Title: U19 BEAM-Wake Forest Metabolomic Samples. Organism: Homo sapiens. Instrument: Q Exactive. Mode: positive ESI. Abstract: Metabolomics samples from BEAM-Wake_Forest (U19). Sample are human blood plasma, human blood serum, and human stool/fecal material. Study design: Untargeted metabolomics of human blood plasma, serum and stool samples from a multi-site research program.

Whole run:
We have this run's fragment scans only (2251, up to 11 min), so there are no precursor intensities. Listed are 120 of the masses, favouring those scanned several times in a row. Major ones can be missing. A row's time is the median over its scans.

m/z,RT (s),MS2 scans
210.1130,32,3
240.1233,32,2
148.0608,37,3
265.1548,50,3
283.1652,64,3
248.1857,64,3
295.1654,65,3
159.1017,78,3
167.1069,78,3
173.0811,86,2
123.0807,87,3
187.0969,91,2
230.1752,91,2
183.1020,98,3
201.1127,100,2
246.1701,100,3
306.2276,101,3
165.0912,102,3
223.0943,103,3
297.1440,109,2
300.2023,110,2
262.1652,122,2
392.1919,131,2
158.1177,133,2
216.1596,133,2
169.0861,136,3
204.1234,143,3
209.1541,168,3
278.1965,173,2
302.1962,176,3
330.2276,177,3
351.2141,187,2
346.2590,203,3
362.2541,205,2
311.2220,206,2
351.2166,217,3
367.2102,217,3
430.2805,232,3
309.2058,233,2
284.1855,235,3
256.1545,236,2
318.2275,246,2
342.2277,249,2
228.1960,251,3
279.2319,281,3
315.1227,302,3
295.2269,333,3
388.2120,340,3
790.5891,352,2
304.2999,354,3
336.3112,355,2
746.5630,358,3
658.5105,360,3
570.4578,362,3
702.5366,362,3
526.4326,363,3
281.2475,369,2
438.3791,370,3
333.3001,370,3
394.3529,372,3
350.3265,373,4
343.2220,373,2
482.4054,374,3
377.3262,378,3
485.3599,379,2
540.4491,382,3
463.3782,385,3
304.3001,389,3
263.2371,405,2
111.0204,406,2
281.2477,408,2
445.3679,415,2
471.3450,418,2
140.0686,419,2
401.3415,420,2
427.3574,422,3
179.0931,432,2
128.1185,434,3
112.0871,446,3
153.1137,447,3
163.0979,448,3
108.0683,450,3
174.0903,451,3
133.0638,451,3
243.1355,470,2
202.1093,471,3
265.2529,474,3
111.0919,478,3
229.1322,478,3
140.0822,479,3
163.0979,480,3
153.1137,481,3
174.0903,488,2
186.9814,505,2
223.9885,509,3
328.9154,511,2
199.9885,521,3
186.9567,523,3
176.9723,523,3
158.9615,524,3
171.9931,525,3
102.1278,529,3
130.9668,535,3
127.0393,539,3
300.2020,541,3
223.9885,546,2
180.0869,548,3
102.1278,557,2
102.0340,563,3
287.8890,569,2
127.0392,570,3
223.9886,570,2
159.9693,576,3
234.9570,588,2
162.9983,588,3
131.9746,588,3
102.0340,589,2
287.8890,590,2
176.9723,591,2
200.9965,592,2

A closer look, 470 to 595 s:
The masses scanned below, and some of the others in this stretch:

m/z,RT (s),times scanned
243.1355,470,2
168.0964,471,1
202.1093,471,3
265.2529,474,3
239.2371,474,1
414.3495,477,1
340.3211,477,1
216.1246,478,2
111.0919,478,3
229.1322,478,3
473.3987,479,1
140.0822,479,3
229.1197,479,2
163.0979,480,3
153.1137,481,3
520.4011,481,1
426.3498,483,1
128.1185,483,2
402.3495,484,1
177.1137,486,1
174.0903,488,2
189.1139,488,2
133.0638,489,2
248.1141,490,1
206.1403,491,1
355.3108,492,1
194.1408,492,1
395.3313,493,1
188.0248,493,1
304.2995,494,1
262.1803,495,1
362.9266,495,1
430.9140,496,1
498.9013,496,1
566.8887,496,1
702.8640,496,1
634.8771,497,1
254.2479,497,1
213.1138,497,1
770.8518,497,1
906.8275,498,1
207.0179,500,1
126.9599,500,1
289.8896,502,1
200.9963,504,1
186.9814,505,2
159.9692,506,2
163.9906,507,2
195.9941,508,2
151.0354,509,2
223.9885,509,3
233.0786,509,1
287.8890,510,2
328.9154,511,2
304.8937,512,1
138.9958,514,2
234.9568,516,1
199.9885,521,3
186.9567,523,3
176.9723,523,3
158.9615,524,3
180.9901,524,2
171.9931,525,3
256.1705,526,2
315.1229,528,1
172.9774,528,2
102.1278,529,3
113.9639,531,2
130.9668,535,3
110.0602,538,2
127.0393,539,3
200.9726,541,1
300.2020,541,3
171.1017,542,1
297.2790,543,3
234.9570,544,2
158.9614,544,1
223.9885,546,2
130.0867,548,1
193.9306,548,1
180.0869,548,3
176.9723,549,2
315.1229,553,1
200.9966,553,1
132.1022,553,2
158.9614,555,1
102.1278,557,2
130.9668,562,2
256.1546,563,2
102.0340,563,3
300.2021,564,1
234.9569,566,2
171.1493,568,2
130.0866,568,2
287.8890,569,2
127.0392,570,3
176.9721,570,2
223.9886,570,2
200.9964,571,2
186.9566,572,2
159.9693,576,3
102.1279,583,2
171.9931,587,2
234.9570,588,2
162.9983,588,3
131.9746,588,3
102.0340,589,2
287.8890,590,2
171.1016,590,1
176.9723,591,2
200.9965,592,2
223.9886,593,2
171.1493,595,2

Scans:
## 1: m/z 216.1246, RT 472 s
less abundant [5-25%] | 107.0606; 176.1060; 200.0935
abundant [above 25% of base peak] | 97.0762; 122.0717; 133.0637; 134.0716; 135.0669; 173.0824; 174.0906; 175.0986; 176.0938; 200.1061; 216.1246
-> Composition C11H14N5+; not identified further. This scan alone may not settle the call. (p = 0.98).
Peak assignments: 216.1246: precursor; 200.1061: C11H12N4+•; 200.0935: C10H10N5+ (CH4 lost); 176.1060: C9H12N4+•; 175.0986: C9H11N4+ (C2H3N lost); 174.0906: C9H10N4+•; 173.0824: C9H9N4+ (C2H5N lost); 135.0669: C6H7N4+ (C5H7N lost); 134.0716: C7H8N3+ (C4H6N2 lost); 133.0637: C7H7N3+•; 122.0717: C6H8N3+ (C5H6N2 lost); 107.0606: C6H7N2+; 97.0762: C5H9N2+

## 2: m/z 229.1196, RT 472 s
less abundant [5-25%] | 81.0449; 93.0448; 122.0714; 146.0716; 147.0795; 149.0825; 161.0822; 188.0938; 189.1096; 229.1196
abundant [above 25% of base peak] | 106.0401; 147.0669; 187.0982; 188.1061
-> Tentative composition C11H13N6+. (p = 0.57).
Peak assignments: 229.1196: precursor; 188.1061: C10H12N4+•; 188.0938: C9H10N5+ (C2H3N lost); 187.0982: C10H11N4+ (CH2N2 lost); 161.0822: C8H9N4+ (C3H4N2 lost); 149.0825: C7H9N4+ (C4H4N2 lost); 147.0795: C8H9N3+•; 147.0669: C7H7N4+ (C4H6N2 lost); 146.0716: C8H8N3+ (C3H5N3 lost); 122.0714: C6H8N3+; 106.0401: C5H4N3+; 93.0448: C5H5N2+; 81.0449: C4H5N2+

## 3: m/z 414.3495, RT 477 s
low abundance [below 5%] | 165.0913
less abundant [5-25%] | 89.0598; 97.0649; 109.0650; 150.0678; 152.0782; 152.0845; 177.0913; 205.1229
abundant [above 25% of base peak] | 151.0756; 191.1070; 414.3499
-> Low-mass fragments fit 151.0756 C9H11O2+, 109.0650 C7H9O+, 97.0649 C6H9O+, 89.0598 C4H9O2+. Formula candidates: C24H49NO2P+, score 0.15. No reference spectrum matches.

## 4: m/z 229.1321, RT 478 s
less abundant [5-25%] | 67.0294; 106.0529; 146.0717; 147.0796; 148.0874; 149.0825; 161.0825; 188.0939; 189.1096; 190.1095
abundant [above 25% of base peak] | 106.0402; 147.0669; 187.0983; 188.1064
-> Low-mass fragments fit 161.0825 C8H9N4+, 67.0294 C3H3N2+. Formula: undetermined. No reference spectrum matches.

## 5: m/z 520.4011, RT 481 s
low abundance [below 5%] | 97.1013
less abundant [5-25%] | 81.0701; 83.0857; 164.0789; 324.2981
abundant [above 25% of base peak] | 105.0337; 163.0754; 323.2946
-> C31H54NO5+; most likely C31H50O5 as [M+NH4]+. No structure assigned. (p = 0.76).
Peak assignments: 323.2946: C21H39O2+; 163.0754: C10H11O2+; 105.0337: C7H5O+; 97.1013: C7H13+; 83.0857: C6H11+; 81.0701: C6H9+
Candidates for C31H50O5 [M+NH4]+, with the chance of each: CCCCCCCCC=CCCCCCCCC(=O)OCC(C)OCC(C)OC(=O)c1ccccc1 (in silico): 9%; CCCCCCCCC=CCCCCCCCC(=O)OC(C)COC(C)COC(=O)c1ccccc1 (in silico): 6%; other: 85%

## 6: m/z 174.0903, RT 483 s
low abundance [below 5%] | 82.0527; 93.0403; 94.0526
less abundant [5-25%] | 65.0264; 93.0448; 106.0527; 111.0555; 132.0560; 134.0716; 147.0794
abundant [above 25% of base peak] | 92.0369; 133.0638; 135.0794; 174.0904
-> Losses from the precursor: HCN to 147.0794. Low-mass fragments fit 134.0716 C7H8N3+, 132.0560 C7H6N3+. Formula: undetermined. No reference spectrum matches.

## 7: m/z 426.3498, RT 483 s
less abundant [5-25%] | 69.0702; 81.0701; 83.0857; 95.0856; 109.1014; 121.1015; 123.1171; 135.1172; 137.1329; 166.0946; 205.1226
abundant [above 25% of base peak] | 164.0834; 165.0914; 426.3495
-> Low-mass fragments fit 165.0914 C10H13O2+, 137.1329 C10H17+, 135.1172 C10H15+, 123.1171 C9H15+, 121.1015 C9H13+, 109.1014 C8H13+, 95.0856 C7H11+, 83.0857 C6H11+, 81.0701 C6H9+, 69.0702 C5H9+. Formula candidates: C25H49NO2P+, score 0.10. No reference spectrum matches.

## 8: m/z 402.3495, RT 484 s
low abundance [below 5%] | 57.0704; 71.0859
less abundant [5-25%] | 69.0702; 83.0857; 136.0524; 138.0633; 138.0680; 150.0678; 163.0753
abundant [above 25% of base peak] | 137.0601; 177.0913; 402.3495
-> Low-mass fragments fit 137.0601 C8H9O2+, 83.0857 C6H11+, 69.0702 C5H9+. Formula: undetermined. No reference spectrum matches.

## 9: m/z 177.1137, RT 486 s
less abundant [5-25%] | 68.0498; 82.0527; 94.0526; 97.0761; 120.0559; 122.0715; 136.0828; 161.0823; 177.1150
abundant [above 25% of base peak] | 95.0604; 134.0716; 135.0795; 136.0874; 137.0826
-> C9H13N4+; most likely C9H12N4 as [M+H]+. No structure assigned. This scan alone may not settle the call. (p = 0.83).
Peak assignments: 177.1150: precursor; 161.0823: C8H9N4+ (CH4 lost); 137.0826: C6H9N4+ (C3H4 lost); 136.0874: C7H10N3+ (C2H3N lost); 135.0795: C7H9N3+•; 134.0716: C7H8N3+ (C2H5N lost); 122.0715: C6H8N3+ (C3H5N lost); 120.0559: C6H6N3+ (C3H7N lost); 97.0761: C5H9N2+ (C4H4N2 lost); 95.0604: C5H7N2+ (C4H6N2 lost); 94.0526: C5H6N2+•; 68.0498: C4H6N+

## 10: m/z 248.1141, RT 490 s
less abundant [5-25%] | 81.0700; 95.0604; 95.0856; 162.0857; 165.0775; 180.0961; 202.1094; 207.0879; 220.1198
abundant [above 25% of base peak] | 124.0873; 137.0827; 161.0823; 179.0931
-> Tentative composition C11H14N5O2+. (p = 0.61).
Peak assignments: 220.1198: C10H14N5O+ (CO lost); 207.0879: C9H11N4O2+ (C2H3N lost); 202.1094: C10H12N5+ (CH2O2 lost); 179.0931: C8H11N4O+ (C3H3NO lost); 165.0775: C7H9N4O+ (C4H5NO lost); 161.0823: C8H9N4+ (C3H5NO2 lost); 137.0827: C6H9N4+; 124.0873: C6H10N3+; 95.0856: C7H11+; 95.0604: C5H7N2+; 81.0700: C6H9+

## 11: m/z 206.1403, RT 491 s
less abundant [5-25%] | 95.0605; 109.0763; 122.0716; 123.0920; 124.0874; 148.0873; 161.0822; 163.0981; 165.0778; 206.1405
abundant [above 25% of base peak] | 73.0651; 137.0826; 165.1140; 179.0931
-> Tentative composition C10H16N5+. (p = 0.68).
Peak assignments: 206.1405: precursor; 165.1140: C8H13N4+ (C2H3N lost); 163.0981: C8H11N4+ (C2H5N lost); 161.0822: C8H9N4+ (C2H7N lost); 148.0873: C8H10N3+ (C2H6N2 lost); 137.0826: C6H9N4+ (C4H7N lost); 124.0874: C6H10N3+ (C4H6N2 lost); 123.0920: C7H11N2+ (C3H5N3 lost); 122.0716: C6H8N3+ (C4H8N2 lost); 109.0763: C6H9N2+ (C4H7N3 lost); 95.0605: C5H7N2+

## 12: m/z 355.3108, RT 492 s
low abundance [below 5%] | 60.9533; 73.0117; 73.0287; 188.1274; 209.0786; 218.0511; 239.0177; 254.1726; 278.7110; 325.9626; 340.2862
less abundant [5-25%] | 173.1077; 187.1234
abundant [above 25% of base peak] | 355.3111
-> Tentative composition C24H39N2+.

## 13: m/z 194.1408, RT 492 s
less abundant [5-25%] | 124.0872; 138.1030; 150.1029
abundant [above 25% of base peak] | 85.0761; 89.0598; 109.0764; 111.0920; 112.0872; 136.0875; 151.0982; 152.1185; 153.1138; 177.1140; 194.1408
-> Composition C9H16N5+; not identified further. This scan alone may not settle the call. (p = 0.95).
Peak assignments: 194.1408: precursor; 153.1138: C7H13N4+ (C2H3N lost); 152.1185: C8H14N3+ (CH2N2 lost); 151.0982: C7H11N4+ (C2H5N lost); 150.1029: C8H12N3+ (CH4N2 lost); 138.1030: C7H12N3+ (C2H4N2 lost); 136.0875: C7H10N3+ (C2H6N2 lost); 124.0872: C6H10N3+ (C3H6N2 lost); 112.0872: C5H10N3+ (C4H6N2 lost); 111.0920: C6H11N2+ (C3H5N3 lost); 109.0764: C6H9N2+ (C3H7N3 lost); 85.0761: C4H9N2+

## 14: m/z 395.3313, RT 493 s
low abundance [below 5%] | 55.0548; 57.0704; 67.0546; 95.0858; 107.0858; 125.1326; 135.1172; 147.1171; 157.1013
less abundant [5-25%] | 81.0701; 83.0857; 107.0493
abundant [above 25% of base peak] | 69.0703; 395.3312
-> Tentative composition C28H43O+. (p = 0.60).
Peak assignments: 395.3312: precursor; 157.1013: C12H13+; 147.1171: C11H15+; 135.1172: C10H15+; 125.1326: C9H17+; 107.0858: C8H11+; 107.0493: C7H7O+; 95.0858: C7H11+; 83.0857: C6H11+; 81.0701: C6H9+; 69.0703: C5H9+; 67.0546: C5H7+; 57.0704: C4H9+; 55.0548: C4H7+
Candidates for C28H42O [M+H]+, with the chance of each: CC(C)C(C)C=CC(C)C1CCC2C3C=CC4=CC(=O)CCC4(C)C3CCC12C: 13%; CC(C)C(C)C=CC(C)C1CCC2C3C(=O)C=C4C=CCCC4(C)C3CCC12C (in silico): 9%; other: 78%

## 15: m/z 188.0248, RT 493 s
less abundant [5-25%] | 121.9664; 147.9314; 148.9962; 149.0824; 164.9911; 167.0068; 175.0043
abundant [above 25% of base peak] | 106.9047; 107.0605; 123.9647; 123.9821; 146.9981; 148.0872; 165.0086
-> Probably not a sample metabolite as such: iron adduct ion, FeC5H12N2O2+. (p = 0.65)

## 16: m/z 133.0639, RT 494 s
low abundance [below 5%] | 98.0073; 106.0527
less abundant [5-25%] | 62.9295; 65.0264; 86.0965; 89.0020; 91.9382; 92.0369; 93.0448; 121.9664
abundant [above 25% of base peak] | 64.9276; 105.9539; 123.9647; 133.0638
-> Low-mass fragments fit 93.0448 C5H5N2+, 86.0965 C5H12N+. Formula: undetermined. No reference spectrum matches.

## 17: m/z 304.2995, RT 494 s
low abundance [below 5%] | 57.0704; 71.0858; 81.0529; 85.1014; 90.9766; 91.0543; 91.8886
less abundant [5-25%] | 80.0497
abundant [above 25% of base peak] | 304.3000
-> Likely Cetylpyridinium, CCCCCCCCCCCCCCCC[n+]1ccccc1 or a close isomer (C21H38N, [M]+). (p = 0.82). Class: Pyridines and derivatives.
Peak assignments: 304.3000: precursor; 91.0543: C7H7+; 85.1014: C6H13+; 80.0497: C5H6N+; 71.0858: C5H11+; 57.0704: C4H9+
Candidates for C21H38N [M]+, with the chance of each: Cetylpyridinium, CCCCCCCCCCCCCCCC[n+]1ccccc1: 45%; other: 55%

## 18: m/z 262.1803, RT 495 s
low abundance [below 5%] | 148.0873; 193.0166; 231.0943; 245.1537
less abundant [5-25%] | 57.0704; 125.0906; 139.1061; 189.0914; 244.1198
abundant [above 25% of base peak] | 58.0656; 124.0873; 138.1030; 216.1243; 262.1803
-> Composition C16H24NO2+; not identified further. This scan alone may not settle the call.

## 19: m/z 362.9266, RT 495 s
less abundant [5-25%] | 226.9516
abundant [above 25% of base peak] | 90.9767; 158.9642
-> Likely salt cluster ion. (p = 0.94)

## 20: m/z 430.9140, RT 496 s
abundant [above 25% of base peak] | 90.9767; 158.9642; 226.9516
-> Likely salt cluster ion. (p = 0.84)

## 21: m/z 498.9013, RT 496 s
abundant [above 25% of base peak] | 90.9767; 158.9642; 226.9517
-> Likely salt cluster ion. (p = 0.96)

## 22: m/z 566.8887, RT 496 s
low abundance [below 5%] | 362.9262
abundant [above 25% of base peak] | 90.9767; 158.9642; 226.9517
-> Likely salt cluster ion. (p = 0.80)

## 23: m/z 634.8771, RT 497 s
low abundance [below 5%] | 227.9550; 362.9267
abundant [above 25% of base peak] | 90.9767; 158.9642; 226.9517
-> Likely salt cluster ion. (p = 0.80)

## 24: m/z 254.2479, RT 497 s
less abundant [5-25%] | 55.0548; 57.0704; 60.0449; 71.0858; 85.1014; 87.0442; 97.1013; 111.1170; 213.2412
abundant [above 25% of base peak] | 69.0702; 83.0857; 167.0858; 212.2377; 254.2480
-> C16H32NO+; most likely C16H31NO as [M+H]+. No structure assigned. (p = 0.80).
Peak assignments: 254.2480: precursor; 212.2377: C14H30N+ (C2H2O lost); 111.1170: C8H15+; 97.1013: C7H13+; 85.1014: C6H13+; 83.0857: C6H11+; 71.0858: C5H11+; 69.0702: C5H9+; 60.0449: C2H6NO+; 57.0704: C4H9+; 55.0548: C4H7+

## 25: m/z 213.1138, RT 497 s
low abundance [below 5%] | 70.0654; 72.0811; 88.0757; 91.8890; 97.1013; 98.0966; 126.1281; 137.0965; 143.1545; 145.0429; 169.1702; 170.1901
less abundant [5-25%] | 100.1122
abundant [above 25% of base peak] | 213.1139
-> Tentative composition C12H13N4+. This scan alone may not settle the call.

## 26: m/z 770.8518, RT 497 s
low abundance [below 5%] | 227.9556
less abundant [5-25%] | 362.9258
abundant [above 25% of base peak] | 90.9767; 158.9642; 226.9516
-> Likely salt cluster ion. This scan alone may not settle the call. (p = 0.83)

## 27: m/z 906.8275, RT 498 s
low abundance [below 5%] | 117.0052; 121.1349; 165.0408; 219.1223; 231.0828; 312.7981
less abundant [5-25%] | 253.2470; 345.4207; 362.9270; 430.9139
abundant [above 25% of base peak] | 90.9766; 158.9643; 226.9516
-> Likely salt cluster ion. This scan alone may not settle the call. (p = 0.70)

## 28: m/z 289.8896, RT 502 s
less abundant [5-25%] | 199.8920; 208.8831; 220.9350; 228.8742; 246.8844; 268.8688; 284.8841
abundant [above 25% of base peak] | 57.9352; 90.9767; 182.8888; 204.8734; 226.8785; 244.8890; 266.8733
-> Likely inorganic or metal-containing ion. (p = 0.80)

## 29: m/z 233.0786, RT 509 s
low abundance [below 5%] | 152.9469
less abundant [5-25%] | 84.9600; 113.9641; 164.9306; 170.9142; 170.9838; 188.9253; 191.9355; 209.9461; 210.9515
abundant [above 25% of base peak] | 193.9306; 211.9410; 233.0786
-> Likely inorganic or metal-containing ion. (p = 0.80)

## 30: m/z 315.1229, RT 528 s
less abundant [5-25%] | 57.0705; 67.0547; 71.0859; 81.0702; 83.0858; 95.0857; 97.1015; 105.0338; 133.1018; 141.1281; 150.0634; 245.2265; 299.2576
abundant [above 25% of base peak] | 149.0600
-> C18H19O5+; most likely C18H18O5 as [M+H]+. No structure assigned. (p = 0.84).
Peak assignments: 149.0600: C9H9O2+; 133.1018: C10H13+; 105.0338: C7H5O+; 97.1015: C7H13+; 95.0857: C7H11+; 83.0858: C6H11+; 81.0702: C6H9+; 71.0859: C5H11+; 67.0547: C5H7+; 57.0705: C4H9+
Candidates for C18H18O5 [M+H]+, with the chance of each: Diethylene glycol dibenzoate, O=C(OCCOCCOC(=O)c1ccccc1)c1ccccc1: 43%; other: 57%

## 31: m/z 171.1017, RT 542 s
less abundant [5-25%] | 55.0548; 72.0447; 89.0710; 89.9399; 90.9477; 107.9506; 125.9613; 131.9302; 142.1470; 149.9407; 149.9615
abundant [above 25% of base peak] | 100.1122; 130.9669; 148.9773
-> C9H15O3+; most likely C9H14O3 as [M+H]+. No structure assigned. Some main peaks are unassigned, so the spectrum may be mixed.

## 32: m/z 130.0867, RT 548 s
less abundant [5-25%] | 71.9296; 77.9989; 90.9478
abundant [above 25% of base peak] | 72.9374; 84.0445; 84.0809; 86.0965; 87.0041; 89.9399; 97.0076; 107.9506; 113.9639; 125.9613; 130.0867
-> C6H12NO2+; most likely C6H11NO2 as [M+H]+. No structure assigned. Some main peaks are unassigned, so the spectrum may be mixed.

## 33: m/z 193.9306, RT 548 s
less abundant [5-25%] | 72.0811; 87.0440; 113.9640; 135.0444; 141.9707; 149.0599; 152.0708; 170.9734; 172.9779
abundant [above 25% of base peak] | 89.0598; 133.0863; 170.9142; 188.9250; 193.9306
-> Losses from the precursor: HPO3 to 113.9640. Formula: undetermined. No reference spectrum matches.

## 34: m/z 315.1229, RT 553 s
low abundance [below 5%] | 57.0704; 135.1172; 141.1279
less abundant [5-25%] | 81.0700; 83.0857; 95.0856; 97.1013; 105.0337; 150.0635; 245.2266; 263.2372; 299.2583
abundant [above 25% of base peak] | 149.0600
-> Likely Diethylene glycol dibenzoate, O=C(OCCOCCOC(=O)c1ccccc1)c1ccccc1 (C18H18O5, [M+H]+). (p = 0.79).
Peak assignments: 149.0600: C9H9O2+; 135.1172: C10H15+; 105.0337: C7H5O+ benzoyl; 97.1013: C7H13+; 95.0856: C7H11+; 83.0857: C6H11+; 81.0700: C6H9+; 57.0704: C4H9+
Candidates for C18H18O5 [M+H]+, with the chance of each: Diethylene glycol dibenzoate, O=C(OCCOCCOC(=O)c1ccccc1)c1ccccc1: 79%; other: 21%

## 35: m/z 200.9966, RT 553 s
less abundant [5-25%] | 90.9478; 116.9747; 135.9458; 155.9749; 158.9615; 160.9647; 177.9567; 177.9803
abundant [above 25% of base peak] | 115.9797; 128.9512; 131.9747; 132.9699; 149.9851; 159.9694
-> Likely inorganic or metal-containing ion. (p = 0.80)

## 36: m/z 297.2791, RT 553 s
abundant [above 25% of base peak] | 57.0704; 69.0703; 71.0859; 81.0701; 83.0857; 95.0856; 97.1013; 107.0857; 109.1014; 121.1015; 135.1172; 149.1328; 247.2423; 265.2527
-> Tentatively the lipid FA 18:1 methyl ester (C19H36O2, [M+H]+). (p = 0.65).
Peak assignments: 265.2527: C18H33O+ (CH4O lost); 247.2423: C18H31+; 149.1328: C11H17+; 135.1172: C10H15+; 121.1015: C9H13+; 109.1014: C8H13+; 107.0857: C8H11+; 97.1013: C7H13+; 95.0856: C7H11+; 83.0857: C6H11+; 81.0701: C6H9+; 71.0859: C5H11+; 69.0703: C5H9+; 57.0704: C4H9+

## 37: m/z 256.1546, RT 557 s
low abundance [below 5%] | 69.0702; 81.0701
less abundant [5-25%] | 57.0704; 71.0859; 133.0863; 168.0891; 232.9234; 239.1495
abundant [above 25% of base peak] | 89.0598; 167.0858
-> Tentative composition C13H22NO4+. The call may need more than this one scan. (p = 0.82).
Peak assignments: 167.0858: C13H11+; 133.0863: C6H13O3+; 89.0598: C4H9O2+; 81.0701: C6H9+; 71.0859: C5H11+; 69.0702: C5H9+; 57.0704: C4H9+

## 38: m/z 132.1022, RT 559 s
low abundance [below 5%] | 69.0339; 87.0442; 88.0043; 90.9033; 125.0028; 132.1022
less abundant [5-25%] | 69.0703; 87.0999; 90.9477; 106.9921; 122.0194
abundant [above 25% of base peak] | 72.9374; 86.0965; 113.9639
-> C6H14NO2+; most likely C6H13NO2 as [M+H]+. No structure assigned. Some main peaks are unassigned, so the spectrum may be mixed.

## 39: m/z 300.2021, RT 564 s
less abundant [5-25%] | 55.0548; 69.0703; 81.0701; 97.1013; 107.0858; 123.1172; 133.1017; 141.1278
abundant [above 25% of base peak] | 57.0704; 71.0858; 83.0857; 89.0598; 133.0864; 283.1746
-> Tentative composition C12H30NO7+. (p = 0.68).
Peak assignments: 141.1278: C9H17O+; 133.1017: C10H13+; 133.0864: C6H13O3+; 123.1172: C9H15+; 107.0858: C8H11+; 97.1013: C7H13+; 89.0598: C4H9O2+; 83.0857: C6H11+; 81.0701: C6H9+; 71.0858: C5H11+; 69.0703: C5H9+; 57.0704: C4H9+; 55.0548: C4H7+

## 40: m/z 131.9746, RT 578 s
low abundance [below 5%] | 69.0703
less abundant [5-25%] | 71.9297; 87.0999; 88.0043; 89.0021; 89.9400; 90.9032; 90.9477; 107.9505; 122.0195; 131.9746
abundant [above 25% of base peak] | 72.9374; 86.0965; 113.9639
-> Probably not a sample metabolite as such: iron adduct ion, FeC2H6NO2+. (p = 0.97)

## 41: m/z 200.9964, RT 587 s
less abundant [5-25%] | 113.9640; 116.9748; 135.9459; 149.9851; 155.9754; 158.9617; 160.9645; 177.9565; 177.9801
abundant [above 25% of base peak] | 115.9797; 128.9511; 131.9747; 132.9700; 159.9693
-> Likely inorganic or metal-containing ion. (p = 0.80)

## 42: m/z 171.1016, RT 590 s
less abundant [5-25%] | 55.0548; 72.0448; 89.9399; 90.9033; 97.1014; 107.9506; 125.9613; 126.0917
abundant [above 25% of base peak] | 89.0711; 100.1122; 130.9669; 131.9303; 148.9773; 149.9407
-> Composition C9H15O3+; not identified further. This scan alone may not settle the call. Some main peaks are unassigned, so the spectrum may be mixed.

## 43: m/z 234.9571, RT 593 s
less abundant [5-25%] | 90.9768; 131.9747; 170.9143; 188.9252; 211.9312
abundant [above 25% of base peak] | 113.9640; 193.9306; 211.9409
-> Likely inorganic or metal-containing ion. (p = 0.80)

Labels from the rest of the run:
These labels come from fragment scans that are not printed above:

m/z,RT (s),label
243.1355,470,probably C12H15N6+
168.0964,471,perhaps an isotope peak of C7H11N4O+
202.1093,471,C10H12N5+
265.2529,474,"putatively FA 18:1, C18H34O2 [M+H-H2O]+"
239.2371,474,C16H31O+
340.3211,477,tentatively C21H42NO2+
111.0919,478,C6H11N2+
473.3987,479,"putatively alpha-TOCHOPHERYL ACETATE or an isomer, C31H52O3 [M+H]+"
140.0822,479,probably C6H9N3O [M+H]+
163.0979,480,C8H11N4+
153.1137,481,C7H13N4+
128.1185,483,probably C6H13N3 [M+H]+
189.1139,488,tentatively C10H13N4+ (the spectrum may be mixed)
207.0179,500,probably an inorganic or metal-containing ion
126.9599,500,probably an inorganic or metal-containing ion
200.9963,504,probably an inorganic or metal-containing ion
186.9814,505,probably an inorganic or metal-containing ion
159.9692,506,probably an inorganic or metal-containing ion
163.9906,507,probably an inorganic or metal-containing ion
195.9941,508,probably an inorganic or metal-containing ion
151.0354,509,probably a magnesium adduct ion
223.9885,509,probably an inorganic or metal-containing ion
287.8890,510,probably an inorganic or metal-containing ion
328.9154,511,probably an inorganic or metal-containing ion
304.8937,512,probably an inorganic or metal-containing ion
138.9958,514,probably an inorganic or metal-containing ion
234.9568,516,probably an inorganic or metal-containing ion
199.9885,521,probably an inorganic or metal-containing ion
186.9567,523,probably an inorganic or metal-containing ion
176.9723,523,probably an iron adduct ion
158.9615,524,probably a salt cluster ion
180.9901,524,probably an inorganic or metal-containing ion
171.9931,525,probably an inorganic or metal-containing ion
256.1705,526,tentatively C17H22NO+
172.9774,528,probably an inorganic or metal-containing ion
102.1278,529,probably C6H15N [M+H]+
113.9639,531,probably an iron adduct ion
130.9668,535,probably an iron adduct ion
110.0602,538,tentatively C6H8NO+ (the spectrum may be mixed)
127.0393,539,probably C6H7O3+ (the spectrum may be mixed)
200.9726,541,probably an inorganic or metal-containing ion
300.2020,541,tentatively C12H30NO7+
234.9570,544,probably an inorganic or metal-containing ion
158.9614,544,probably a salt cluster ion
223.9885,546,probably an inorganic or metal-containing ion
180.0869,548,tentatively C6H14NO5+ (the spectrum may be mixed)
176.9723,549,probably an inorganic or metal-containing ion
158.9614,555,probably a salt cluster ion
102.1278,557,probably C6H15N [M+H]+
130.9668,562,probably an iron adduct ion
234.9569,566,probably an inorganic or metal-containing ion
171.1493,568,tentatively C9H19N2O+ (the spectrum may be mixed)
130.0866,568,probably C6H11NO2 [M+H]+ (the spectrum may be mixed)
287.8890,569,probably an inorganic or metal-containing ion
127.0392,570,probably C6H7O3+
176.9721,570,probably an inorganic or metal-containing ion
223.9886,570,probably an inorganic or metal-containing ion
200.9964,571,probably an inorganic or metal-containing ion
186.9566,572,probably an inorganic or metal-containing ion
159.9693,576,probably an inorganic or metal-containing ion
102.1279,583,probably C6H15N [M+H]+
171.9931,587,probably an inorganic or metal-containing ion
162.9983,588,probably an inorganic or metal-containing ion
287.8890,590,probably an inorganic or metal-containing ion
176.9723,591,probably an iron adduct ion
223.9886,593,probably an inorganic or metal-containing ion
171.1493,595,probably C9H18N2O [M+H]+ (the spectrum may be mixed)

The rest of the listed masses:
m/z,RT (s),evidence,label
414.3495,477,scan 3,unknown
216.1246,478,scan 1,probably C11H14N5+
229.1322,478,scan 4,unknown
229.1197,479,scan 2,tentatively C11H13N6+
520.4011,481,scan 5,probably C31H50O5 [M+NH4]+
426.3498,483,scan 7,unknown
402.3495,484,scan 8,unknown
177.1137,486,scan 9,probably C9H12N4 [M+H]+
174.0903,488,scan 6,unknown
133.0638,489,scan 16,unknown
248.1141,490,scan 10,tentatively C11H14N5O2+
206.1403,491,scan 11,tentatively C10H16N5+
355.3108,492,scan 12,tentatively C24H39N2+
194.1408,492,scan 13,probably C9H16N5+
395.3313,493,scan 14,tentatively C28H43O+
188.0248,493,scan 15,probably an iron adduct ion
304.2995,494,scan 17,"likely Cetylpyridinium or an isomer, C21H38N [M]+, usually a lab contaminant"
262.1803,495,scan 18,probably C16H24NO2+
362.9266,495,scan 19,probably a salt cluster ion
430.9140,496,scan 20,probably a salt cluster ion
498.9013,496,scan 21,probably a salt cluster ion
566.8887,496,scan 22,probably a salt cluster ion
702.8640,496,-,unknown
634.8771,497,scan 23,probably a salt cluster ion
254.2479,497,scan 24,probably C16H31NO [M+H]+
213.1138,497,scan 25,tentatively C12H13N4+
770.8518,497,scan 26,probably a salt cluster ion
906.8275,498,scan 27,probably a salt cluster ion
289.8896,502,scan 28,probably an inorganic or metal-containing ion
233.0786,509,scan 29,probably an inorganic or metal-containing ion
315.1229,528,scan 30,probably C18H18O5 [M+H]+
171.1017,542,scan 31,probably C9H14O3 [M+H]+ (the spectrum may be mixed)
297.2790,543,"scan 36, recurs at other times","tentatively FA 18:1 methyl ester, C19H36O2 [M+H]+ (perhaps background, or a peak's tail)"
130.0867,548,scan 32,probably C6H11NO2 [M+H]+ (the spectrum may be mixed)
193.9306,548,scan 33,unknown
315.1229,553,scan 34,"likely Diethylene glycol dibenzoate, C18H18O5 [M+H]+, usually a lab contaminant"
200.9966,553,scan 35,probably an inorganic or metal-containing ion
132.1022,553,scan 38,probably C6H13NO2 [M+H]+ (the spectrum may be mixed)
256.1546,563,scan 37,tentatively C13H22NO4+
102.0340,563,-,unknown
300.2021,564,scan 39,tentatively C12H30NO7+
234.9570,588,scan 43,probably an inorganic or metal-containing ion
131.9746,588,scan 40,probably an iron adduct ion
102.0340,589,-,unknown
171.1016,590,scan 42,probably C9H15O3+ (the spectrum may be mixed)
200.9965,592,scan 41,probably an inorganic or metal-containing ion